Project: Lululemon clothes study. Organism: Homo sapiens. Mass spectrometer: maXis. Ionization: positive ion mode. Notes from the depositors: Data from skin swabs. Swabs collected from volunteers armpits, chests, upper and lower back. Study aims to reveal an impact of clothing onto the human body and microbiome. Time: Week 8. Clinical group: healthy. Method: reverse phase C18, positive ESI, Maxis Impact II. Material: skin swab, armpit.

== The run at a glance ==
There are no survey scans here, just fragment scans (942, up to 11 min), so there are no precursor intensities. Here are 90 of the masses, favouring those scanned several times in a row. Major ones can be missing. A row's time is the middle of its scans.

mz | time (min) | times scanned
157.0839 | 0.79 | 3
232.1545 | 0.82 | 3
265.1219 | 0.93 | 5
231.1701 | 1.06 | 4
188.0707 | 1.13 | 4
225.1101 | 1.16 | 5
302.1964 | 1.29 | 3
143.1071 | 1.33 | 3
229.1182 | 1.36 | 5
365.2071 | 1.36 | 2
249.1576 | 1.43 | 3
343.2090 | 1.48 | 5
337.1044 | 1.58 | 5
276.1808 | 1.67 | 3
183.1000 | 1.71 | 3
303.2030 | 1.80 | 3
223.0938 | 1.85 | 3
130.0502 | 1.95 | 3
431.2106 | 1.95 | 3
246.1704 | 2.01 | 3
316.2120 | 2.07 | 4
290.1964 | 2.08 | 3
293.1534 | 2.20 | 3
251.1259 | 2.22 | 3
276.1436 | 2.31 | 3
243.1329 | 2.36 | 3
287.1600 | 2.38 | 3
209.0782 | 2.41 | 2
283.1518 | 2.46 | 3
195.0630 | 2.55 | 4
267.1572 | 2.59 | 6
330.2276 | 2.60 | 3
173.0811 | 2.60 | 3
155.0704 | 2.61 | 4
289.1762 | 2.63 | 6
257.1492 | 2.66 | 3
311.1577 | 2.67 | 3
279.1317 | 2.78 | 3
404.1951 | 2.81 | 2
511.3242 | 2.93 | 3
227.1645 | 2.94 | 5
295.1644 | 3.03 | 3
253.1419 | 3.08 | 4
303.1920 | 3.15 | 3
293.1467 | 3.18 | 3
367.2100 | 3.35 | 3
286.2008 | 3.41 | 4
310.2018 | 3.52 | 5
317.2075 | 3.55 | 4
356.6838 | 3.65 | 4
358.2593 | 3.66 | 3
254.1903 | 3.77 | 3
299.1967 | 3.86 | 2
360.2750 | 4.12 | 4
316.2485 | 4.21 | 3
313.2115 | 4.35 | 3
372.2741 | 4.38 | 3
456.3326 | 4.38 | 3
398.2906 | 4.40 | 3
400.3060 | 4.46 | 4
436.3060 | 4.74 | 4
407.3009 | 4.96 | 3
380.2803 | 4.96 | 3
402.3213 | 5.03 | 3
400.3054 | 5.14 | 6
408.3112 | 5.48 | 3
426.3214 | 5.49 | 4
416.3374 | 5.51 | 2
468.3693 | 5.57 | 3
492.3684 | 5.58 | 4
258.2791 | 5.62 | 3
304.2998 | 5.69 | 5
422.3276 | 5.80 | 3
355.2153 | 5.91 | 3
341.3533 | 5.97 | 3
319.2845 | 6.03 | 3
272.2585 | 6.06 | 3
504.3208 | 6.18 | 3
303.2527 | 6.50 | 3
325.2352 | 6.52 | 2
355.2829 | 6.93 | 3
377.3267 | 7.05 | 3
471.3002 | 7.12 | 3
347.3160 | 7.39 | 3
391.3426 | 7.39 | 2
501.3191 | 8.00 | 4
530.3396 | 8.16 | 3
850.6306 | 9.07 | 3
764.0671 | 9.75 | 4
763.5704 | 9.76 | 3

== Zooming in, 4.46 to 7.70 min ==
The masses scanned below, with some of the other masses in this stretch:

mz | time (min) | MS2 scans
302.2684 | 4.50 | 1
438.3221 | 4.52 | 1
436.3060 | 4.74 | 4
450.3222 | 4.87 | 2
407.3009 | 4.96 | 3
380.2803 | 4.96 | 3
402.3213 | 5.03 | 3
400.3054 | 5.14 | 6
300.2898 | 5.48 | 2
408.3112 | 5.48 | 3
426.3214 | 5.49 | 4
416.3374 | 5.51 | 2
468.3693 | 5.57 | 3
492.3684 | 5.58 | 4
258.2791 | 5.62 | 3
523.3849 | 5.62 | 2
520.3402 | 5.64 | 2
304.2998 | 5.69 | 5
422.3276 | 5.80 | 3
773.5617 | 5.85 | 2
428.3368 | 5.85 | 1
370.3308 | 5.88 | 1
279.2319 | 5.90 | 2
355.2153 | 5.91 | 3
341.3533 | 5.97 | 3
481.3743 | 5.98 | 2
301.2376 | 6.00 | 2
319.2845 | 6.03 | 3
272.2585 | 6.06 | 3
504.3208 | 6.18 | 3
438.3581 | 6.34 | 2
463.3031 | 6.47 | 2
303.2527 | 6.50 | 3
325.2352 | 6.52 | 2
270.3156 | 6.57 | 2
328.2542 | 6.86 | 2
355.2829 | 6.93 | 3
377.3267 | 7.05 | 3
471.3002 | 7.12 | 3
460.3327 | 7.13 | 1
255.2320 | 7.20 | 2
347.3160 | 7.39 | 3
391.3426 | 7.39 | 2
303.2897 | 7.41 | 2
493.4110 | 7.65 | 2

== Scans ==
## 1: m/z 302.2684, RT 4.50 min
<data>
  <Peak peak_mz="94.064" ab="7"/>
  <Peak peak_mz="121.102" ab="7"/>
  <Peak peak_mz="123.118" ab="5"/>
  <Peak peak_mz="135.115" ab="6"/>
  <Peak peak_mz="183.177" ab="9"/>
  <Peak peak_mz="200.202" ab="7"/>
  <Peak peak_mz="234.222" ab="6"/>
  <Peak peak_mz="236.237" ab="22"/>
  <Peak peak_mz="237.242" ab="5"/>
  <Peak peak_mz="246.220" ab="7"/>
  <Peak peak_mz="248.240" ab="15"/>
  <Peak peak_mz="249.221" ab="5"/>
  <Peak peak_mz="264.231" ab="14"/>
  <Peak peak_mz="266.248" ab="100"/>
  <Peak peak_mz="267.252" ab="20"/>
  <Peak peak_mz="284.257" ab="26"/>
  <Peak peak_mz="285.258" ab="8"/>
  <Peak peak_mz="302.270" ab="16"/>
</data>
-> A weak lead: SPB 17:1;O3, C17H35NO3, [M+H]+.
Peak assignments:
94.064 C6H8N+
121.102 C9H13+
123.118 C9H15+
200.202 C12H26NO+
234.222 C16H28N+
236.237 C16H30N+
248.240 C17H30N+ (3 H2O lost)
249.221 C17H29O+ (2 H2O + NH3 lost)
266.248 C17H32NO+ (2 H2O lost)
284.257 C17H34NO2+ (H2O lost)
302.270 precursor

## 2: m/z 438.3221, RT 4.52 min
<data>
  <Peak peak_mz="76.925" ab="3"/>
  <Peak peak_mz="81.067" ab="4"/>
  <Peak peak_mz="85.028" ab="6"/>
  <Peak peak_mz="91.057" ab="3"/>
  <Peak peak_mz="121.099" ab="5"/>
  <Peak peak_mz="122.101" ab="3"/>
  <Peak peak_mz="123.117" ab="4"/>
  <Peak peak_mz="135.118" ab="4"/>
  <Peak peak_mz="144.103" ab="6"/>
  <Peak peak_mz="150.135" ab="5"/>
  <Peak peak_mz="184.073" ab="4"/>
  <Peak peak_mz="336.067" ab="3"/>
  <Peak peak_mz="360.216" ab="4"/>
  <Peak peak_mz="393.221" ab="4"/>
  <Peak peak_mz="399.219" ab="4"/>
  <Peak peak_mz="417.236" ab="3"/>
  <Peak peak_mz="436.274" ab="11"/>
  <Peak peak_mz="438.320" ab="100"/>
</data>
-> acylcarnitine; CAR 18:3;O; C25H43NO5; [M+H]+.
Peak assignments:
85.028 C4H5O2+
123.117 C9H15+
135.118 C10H15+
144.103 C7H14NO2+
438.320 precursor

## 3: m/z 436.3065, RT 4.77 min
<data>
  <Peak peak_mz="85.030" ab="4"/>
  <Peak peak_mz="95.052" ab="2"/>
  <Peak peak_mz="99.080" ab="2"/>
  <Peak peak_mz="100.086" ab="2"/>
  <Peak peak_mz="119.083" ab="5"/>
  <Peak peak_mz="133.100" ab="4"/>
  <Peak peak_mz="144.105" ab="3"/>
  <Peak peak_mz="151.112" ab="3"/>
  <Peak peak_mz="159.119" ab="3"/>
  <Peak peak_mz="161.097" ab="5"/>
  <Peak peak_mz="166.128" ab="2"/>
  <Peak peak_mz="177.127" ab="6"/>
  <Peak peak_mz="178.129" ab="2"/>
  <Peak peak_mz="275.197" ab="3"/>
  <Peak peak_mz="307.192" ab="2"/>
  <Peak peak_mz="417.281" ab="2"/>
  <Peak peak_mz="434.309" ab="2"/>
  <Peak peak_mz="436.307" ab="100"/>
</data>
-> Fragments with one fitting formula: 85.030 C4H5O2+.

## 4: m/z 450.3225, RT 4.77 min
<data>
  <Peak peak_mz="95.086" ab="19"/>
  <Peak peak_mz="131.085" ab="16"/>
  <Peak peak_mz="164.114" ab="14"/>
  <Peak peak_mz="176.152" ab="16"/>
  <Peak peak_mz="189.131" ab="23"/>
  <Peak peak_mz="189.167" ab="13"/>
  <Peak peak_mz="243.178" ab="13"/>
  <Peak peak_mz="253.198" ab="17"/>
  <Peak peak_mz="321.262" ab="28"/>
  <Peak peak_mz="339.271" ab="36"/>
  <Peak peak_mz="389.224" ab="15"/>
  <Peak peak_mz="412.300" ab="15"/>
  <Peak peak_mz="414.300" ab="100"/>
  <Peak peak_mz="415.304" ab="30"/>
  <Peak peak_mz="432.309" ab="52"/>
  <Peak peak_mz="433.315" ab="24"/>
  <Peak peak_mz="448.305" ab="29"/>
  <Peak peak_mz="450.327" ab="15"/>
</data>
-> C26H44NO5+; most likely C26H43NO5 as [M+H]+. No structure assigned.
Peak assignments:
95.086 C7H11+
131.085 C10H11+
321.262 C17H37O5+
339.271 C24H35O+
414.300 C26H40NO3+ (2 H2O lost)
432.309 C26H42NO4+ (H2O lost)
450.327 precursor

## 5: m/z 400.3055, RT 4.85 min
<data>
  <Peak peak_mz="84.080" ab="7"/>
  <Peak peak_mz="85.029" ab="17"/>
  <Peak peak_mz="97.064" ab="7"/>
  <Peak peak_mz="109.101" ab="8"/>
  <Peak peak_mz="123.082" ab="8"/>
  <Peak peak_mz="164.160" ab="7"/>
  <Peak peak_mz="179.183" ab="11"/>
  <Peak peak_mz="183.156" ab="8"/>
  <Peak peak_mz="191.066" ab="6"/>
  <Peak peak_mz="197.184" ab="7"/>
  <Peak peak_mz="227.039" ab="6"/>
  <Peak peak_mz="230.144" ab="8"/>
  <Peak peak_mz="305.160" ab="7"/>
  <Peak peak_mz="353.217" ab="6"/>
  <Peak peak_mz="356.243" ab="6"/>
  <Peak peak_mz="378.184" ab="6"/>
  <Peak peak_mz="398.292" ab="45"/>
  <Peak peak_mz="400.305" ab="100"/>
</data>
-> Best ion formula, uncertain: C22H42NO5+.

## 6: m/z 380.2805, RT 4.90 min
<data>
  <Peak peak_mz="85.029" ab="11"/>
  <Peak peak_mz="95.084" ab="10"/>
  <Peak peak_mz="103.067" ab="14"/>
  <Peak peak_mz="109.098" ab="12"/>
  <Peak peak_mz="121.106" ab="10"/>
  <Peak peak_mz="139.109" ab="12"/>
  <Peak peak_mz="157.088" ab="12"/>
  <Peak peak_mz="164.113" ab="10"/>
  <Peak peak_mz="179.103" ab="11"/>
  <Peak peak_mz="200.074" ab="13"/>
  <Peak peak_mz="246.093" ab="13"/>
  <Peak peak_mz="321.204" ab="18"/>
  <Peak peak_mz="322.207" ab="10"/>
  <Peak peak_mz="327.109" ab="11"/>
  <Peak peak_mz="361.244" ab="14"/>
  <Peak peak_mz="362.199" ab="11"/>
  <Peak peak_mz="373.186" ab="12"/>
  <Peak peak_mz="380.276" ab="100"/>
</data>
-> Best ion formula, uncertain: C22H38NO4+. This scan alone may not settle the call.

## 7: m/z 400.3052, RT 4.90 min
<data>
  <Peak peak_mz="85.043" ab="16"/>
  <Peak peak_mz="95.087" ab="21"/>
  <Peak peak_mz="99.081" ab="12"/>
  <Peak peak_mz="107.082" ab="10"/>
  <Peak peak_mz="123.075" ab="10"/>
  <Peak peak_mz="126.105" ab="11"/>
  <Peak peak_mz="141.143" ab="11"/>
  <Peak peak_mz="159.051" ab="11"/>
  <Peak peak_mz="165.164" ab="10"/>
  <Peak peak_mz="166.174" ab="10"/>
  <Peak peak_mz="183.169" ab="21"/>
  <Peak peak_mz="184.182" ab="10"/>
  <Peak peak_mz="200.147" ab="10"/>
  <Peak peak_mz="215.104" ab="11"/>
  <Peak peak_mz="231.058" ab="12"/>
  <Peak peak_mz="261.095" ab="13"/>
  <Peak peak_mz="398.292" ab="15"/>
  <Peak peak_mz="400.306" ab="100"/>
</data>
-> Best ion formula, uncertain: C22H42NO5+.

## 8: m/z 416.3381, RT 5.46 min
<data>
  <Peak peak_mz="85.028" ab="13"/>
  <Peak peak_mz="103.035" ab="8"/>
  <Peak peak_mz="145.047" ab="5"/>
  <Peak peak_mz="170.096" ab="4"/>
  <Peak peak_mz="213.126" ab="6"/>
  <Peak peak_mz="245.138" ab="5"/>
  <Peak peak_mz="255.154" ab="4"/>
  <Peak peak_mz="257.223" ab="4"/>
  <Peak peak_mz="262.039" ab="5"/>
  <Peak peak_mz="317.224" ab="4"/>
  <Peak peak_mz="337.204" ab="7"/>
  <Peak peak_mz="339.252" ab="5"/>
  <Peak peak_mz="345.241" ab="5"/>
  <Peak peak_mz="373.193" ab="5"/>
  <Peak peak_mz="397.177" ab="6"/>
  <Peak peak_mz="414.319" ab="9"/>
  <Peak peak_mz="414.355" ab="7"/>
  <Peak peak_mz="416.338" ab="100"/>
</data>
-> Lipid: CAR 16:0;O (C23H45NO5, [M+H]+).
Peak assignments:
85.028 C4H5O2+
170.096 C12H12N+
213.126 C15H17O+
245.138 C12H21O5+
339.252 C20H35O4+
416.338 precursor

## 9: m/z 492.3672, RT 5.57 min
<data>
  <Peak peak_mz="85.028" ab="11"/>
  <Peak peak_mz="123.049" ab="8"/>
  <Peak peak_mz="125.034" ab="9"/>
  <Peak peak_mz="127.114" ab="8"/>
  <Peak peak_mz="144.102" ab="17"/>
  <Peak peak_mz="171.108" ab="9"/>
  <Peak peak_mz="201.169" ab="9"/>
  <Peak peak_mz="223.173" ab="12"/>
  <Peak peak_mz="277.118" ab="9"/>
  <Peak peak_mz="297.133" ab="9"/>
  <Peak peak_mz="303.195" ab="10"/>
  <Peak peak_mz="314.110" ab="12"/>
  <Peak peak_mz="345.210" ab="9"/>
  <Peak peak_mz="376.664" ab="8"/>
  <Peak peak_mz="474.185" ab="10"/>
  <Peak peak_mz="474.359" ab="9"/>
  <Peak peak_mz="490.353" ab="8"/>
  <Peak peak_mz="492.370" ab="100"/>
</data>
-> CAR 22:4;O, C29H49NO5, [M+H]+; acylcarnitine by its class-specific fragments. The places of the oxygens and of any double bond are not determined.
Peak assignments:
85.028 C4H5O2+
144.102 C7H14NO2+
303.195 C19H27O3+
474.359 C29H48NO4+ (H2O lost)
492.370 precursor

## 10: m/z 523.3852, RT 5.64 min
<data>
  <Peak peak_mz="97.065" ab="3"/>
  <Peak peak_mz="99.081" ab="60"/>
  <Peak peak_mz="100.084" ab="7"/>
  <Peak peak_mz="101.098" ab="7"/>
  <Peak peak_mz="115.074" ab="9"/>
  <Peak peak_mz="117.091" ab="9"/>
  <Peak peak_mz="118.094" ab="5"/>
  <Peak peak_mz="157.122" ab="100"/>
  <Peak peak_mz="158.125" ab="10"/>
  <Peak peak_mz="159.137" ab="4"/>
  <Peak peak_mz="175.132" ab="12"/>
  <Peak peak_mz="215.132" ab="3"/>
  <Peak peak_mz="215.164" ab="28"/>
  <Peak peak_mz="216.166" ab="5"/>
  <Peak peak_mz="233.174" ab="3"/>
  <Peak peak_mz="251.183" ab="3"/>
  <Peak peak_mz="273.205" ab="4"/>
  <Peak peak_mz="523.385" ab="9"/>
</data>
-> The ion is C27H55O9+.
Peak assignments:
99.081 C6H11O+
115.074 C6H11O2+
117.091 C6H13O2+
157.122 C9H17O2+
175.132 C9H19O3+
215.164 C12H23O3+
523.385 precursor

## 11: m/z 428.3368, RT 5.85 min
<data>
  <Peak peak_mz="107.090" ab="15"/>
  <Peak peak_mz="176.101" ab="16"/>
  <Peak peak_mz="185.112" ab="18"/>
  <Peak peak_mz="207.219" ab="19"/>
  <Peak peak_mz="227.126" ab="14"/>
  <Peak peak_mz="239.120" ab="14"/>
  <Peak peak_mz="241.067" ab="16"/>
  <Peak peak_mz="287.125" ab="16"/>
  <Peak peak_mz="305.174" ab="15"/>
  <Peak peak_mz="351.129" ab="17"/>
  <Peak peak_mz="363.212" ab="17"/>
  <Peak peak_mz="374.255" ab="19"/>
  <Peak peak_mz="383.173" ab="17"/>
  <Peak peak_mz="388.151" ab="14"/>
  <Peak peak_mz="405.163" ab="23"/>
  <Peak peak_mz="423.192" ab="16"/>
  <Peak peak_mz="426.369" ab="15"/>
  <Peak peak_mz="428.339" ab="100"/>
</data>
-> Best ion formula, uncertain: C24H46NO5+. This ion alone may not settle the call. Some main peaks are unassigned, so the spectrum may be mixed.

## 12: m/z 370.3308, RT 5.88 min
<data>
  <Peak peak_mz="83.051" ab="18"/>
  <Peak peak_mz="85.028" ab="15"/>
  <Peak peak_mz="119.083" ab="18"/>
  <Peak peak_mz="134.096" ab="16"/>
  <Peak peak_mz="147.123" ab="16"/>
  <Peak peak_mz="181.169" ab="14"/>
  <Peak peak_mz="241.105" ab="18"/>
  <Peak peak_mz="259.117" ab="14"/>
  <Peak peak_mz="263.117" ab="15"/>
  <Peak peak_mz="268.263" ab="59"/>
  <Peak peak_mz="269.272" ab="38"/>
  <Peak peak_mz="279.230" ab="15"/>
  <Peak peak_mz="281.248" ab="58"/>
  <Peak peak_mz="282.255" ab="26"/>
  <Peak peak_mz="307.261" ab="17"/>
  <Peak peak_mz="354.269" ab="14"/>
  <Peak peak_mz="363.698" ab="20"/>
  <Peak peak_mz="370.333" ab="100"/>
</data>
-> Best ion formula, uncertain: C22H44NO3+.

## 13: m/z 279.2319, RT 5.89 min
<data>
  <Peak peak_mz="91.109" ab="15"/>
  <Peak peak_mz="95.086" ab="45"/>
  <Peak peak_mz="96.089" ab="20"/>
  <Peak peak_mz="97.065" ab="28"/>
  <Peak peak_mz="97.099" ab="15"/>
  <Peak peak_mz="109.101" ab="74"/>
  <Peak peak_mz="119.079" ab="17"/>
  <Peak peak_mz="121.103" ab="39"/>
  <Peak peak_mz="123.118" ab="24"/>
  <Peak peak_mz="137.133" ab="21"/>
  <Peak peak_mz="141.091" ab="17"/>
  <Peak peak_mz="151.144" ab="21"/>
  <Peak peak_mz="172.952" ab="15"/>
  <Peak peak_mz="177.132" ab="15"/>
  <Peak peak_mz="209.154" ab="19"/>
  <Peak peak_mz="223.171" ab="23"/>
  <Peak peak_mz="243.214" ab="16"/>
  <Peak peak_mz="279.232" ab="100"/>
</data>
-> The ion is C18H31O2+.
Peak assignments:
95.086 C7H11+
97.065 C6H9O+
109.101 C8H13+
121.103 C9H13+
123.118 C9H15+
137.133 C10H17+
141.091 C8H13O2+
209.154 C13H21O2+ (C5H10 lost)
223.171 C14H23O2+ (C4H8 lost)
279.232 precursor

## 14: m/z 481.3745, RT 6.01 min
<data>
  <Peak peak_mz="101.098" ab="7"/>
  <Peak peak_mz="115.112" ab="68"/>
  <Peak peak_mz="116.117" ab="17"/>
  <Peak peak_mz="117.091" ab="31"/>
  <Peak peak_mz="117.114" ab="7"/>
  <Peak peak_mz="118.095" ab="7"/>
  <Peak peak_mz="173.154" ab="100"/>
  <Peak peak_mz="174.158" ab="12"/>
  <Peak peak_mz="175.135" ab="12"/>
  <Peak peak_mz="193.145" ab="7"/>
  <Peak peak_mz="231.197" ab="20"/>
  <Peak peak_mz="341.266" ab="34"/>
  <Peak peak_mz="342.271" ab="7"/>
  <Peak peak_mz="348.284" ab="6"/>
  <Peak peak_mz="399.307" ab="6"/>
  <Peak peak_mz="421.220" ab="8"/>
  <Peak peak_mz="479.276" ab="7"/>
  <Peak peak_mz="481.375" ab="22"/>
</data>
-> C25H53O8+; most likely C25H52O8 as [M+H]+. No structure assigned. Class: Organooxygen compounds.
Peak assignments:
101.098 C6H13O+
115.112 C7H15O+
117.091 C6H13O2+
173.154 C10H21O2+
175.135 C9H19O3+
193.145 C9H21O4+
231.197 C13H27O3+
399.307 C23H43O5+
481.375 precursor
Chance of each structure for C25H52O8 [M+H]+:
CCCCOCC(C)OCC(C)OCC(C)OCC(C)OCC(C)OCC(C)OCC(C)O (0.15)
CC(C)COC(C)COC(C)COC(C)COC(C)COC(C)COC(C)COC(C)CO (0.15)
CCCCOC(C)COC(C)COC(C)COC(C)COC(C)COC(C)COC(C)CO (0.06)
CCC(C)OCC(C)OCC(C)OCC(C)OCC(C)OCC(C)OCC(C)OCC(C)O (0.04)
other (0.60)

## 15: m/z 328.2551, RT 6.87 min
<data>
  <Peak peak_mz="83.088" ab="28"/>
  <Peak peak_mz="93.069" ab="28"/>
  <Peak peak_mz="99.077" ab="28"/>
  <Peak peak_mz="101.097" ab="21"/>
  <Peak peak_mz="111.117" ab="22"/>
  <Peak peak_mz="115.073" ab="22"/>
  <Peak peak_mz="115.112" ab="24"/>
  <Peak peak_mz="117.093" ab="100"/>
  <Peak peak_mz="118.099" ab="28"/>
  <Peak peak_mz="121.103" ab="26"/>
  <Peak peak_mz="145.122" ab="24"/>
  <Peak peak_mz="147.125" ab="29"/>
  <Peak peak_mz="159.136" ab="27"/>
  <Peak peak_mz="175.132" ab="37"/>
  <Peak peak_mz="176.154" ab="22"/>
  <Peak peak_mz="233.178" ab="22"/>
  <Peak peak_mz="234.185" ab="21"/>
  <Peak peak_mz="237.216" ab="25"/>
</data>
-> Fragments with one fitting formula: 121.103 C9H13+, 111.117 C8H15+.

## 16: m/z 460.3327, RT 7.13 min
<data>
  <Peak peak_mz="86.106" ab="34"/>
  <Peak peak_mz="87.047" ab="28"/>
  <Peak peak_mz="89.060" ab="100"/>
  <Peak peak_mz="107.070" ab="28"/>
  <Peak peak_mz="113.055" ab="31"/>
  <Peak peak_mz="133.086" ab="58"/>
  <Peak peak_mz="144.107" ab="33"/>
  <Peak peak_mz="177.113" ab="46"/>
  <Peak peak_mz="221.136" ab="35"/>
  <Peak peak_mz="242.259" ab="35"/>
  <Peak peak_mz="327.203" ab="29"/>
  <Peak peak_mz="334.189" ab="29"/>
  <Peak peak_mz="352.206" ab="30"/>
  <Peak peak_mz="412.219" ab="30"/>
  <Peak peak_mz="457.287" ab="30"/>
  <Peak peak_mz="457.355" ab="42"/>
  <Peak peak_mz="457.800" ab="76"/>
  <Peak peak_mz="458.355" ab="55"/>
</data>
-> Fragments with one fitting formula: 107.070 C4H11O3+, 89.060 C4H9O2+.

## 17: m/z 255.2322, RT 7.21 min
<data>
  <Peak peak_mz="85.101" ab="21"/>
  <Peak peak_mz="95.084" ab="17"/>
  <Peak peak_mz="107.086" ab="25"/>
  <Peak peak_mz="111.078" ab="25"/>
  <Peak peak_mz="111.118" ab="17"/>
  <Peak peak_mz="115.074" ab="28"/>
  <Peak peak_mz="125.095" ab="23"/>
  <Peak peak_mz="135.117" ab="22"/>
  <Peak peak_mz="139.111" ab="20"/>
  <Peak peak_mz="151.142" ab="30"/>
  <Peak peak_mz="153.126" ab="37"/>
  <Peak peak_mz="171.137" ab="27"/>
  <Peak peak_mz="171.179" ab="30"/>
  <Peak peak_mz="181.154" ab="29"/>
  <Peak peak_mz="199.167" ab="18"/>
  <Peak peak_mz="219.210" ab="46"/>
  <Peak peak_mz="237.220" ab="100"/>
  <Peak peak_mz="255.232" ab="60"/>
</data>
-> The ion is C16H31O2+.
Peak assignments:
85.101 C6H13+
95.084 C7H11+
107.086 C8H11+
111.118 C8H15+
115.074 C6H11O2+
125.095 C8H13O+
135.117 C10H15+
139.111 C9H15O+
153.126 C10H17O+
171.137 C10H19O2+ (C6H12 lost)
199.167 C12H23O2+ (C4H8 lost)
219.210 C16H27+ (2 H2O lost)
237.220 C16H29O+ (H2O lost)
255.232 precursor

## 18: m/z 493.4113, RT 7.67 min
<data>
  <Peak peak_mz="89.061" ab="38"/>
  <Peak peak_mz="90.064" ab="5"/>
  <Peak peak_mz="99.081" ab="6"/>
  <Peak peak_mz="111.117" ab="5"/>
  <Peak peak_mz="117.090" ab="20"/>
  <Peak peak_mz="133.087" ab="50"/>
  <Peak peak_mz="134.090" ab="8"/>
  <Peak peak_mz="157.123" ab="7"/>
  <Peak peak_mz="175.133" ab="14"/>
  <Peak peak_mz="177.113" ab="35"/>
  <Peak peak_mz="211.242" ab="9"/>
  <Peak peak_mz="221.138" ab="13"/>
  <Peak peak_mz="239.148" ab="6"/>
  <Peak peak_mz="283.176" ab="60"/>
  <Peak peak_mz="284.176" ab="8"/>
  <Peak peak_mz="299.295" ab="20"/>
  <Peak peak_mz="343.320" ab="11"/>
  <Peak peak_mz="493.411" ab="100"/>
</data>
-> C27H57O7+; most likely C27H56O7 as [M+H]+. No structure assigned. Class: Organooxygen compounds.
Peak assignments:
99.081 C6H11O+
111.117 C8H15+
117.090 C6H13O2+
157.123 C9H17O2+
175.133 C9H19O3+
211.242 C15H31+
239.148 C10H23O6+
283.176 C12H27O7+
299.295 C19H39O2+
343.320 C21H43O3+
493.411 precursor
Chance of each structure for C27H56O7 [M+H]+:
CCCCCCCCCCCCCCCOCCOCCOCCOCCOCCOCCO (0.45)
CC(C)CCCC(C)CCCC(C)CCOCCOCCOCCOCCOCCOCCO (0.04)
other (0.51)

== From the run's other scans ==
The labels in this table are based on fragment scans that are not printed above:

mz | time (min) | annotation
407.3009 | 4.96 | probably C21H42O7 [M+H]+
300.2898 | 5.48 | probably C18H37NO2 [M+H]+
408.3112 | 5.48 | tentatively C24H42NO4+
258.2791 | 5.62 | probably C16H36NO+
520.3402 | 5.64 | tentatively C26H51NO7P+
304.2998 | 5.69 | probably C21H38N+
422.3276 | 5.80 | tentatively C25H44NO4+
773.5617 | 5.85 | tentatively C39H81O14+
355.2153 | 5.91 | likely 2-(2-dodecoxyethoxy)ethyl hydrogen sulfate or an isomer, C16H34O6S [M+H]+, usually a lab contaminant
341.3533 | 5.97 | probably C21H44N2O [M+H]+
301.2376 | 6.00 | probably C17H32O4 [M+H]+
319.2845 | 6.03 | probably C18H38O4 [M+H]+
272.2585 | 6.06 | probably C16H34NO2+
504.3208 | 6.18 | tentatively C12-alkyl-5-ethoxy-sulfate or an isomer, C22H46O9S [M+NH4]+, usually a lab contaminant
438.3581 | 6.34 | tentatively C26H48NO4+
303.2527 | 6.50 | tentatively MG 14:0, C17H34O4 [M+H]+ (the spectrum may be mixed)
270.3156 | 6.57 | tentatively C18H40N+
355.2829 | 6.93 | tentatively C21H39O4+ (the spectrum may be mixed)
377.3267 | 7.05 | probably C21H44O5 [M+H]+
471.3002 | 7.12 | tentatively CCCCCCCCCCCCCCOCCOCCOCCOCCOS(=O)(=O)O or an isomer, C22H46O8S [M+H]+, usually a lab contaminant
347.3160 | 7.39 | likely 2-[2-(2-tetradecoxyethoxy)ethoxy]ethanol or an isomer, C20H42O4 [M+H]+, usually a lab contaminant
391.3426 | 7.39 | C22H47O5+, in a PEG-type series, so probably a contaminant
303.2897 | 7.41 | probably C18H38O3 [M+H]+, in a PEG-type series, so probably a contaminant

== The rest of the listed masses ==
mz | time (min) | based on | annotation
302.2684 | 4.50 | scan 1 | tentatively SPB 17:1;O3, C17H35NO3 [M+H]+
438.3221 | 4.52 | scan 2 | CAR 18:3;O, C25H43NO5 [M+H]+
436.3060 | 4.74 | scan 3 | unlabelled
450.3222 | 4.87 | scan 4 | probably C26H43NO5 [M+H]+
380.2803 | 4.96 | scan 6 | tentatively C22H38NO4+
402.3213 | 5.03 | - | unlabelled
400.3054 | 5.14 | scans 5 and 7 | tentatively C22H42NO5+
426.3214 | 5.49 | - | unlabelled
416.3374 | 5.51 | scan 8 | CAR 16:0;O, C23H45NO5 [M+H]+
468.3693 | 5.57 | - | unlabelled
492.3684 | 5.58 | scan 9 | CAR 22:4;O, C29H49NO5 [M+H]+
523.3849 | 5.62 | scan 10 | C27H55O9+
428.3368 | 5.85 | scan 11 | tentatively C24H46NO5+ (the spectrum may be mixed)
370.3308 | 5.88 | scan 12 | tentatively C22H44NO3+
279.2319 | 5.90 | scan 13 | C18H31O2+
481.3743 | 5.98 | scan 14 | probably C25H52O8 [M+H]+
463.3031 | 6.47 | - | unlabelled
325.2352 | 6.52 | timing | probably [M+Na]+ of the molecule that gives 303.2527 (tentatively MG 14:0)
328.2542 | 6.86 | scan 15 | unlabelled
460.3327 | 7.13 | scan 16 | unlabelled
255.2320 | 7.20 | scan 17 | C16H31O2+
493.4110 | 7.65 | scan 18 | probably C27H56O7 [M+H]+

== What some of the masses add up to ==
- At 6.50 min, 2 masses probably come from one molecule, tentatively MG 14:0 (C17H34O4): 303.2527 [M+H]+ and 325.2352 [M+Na]+.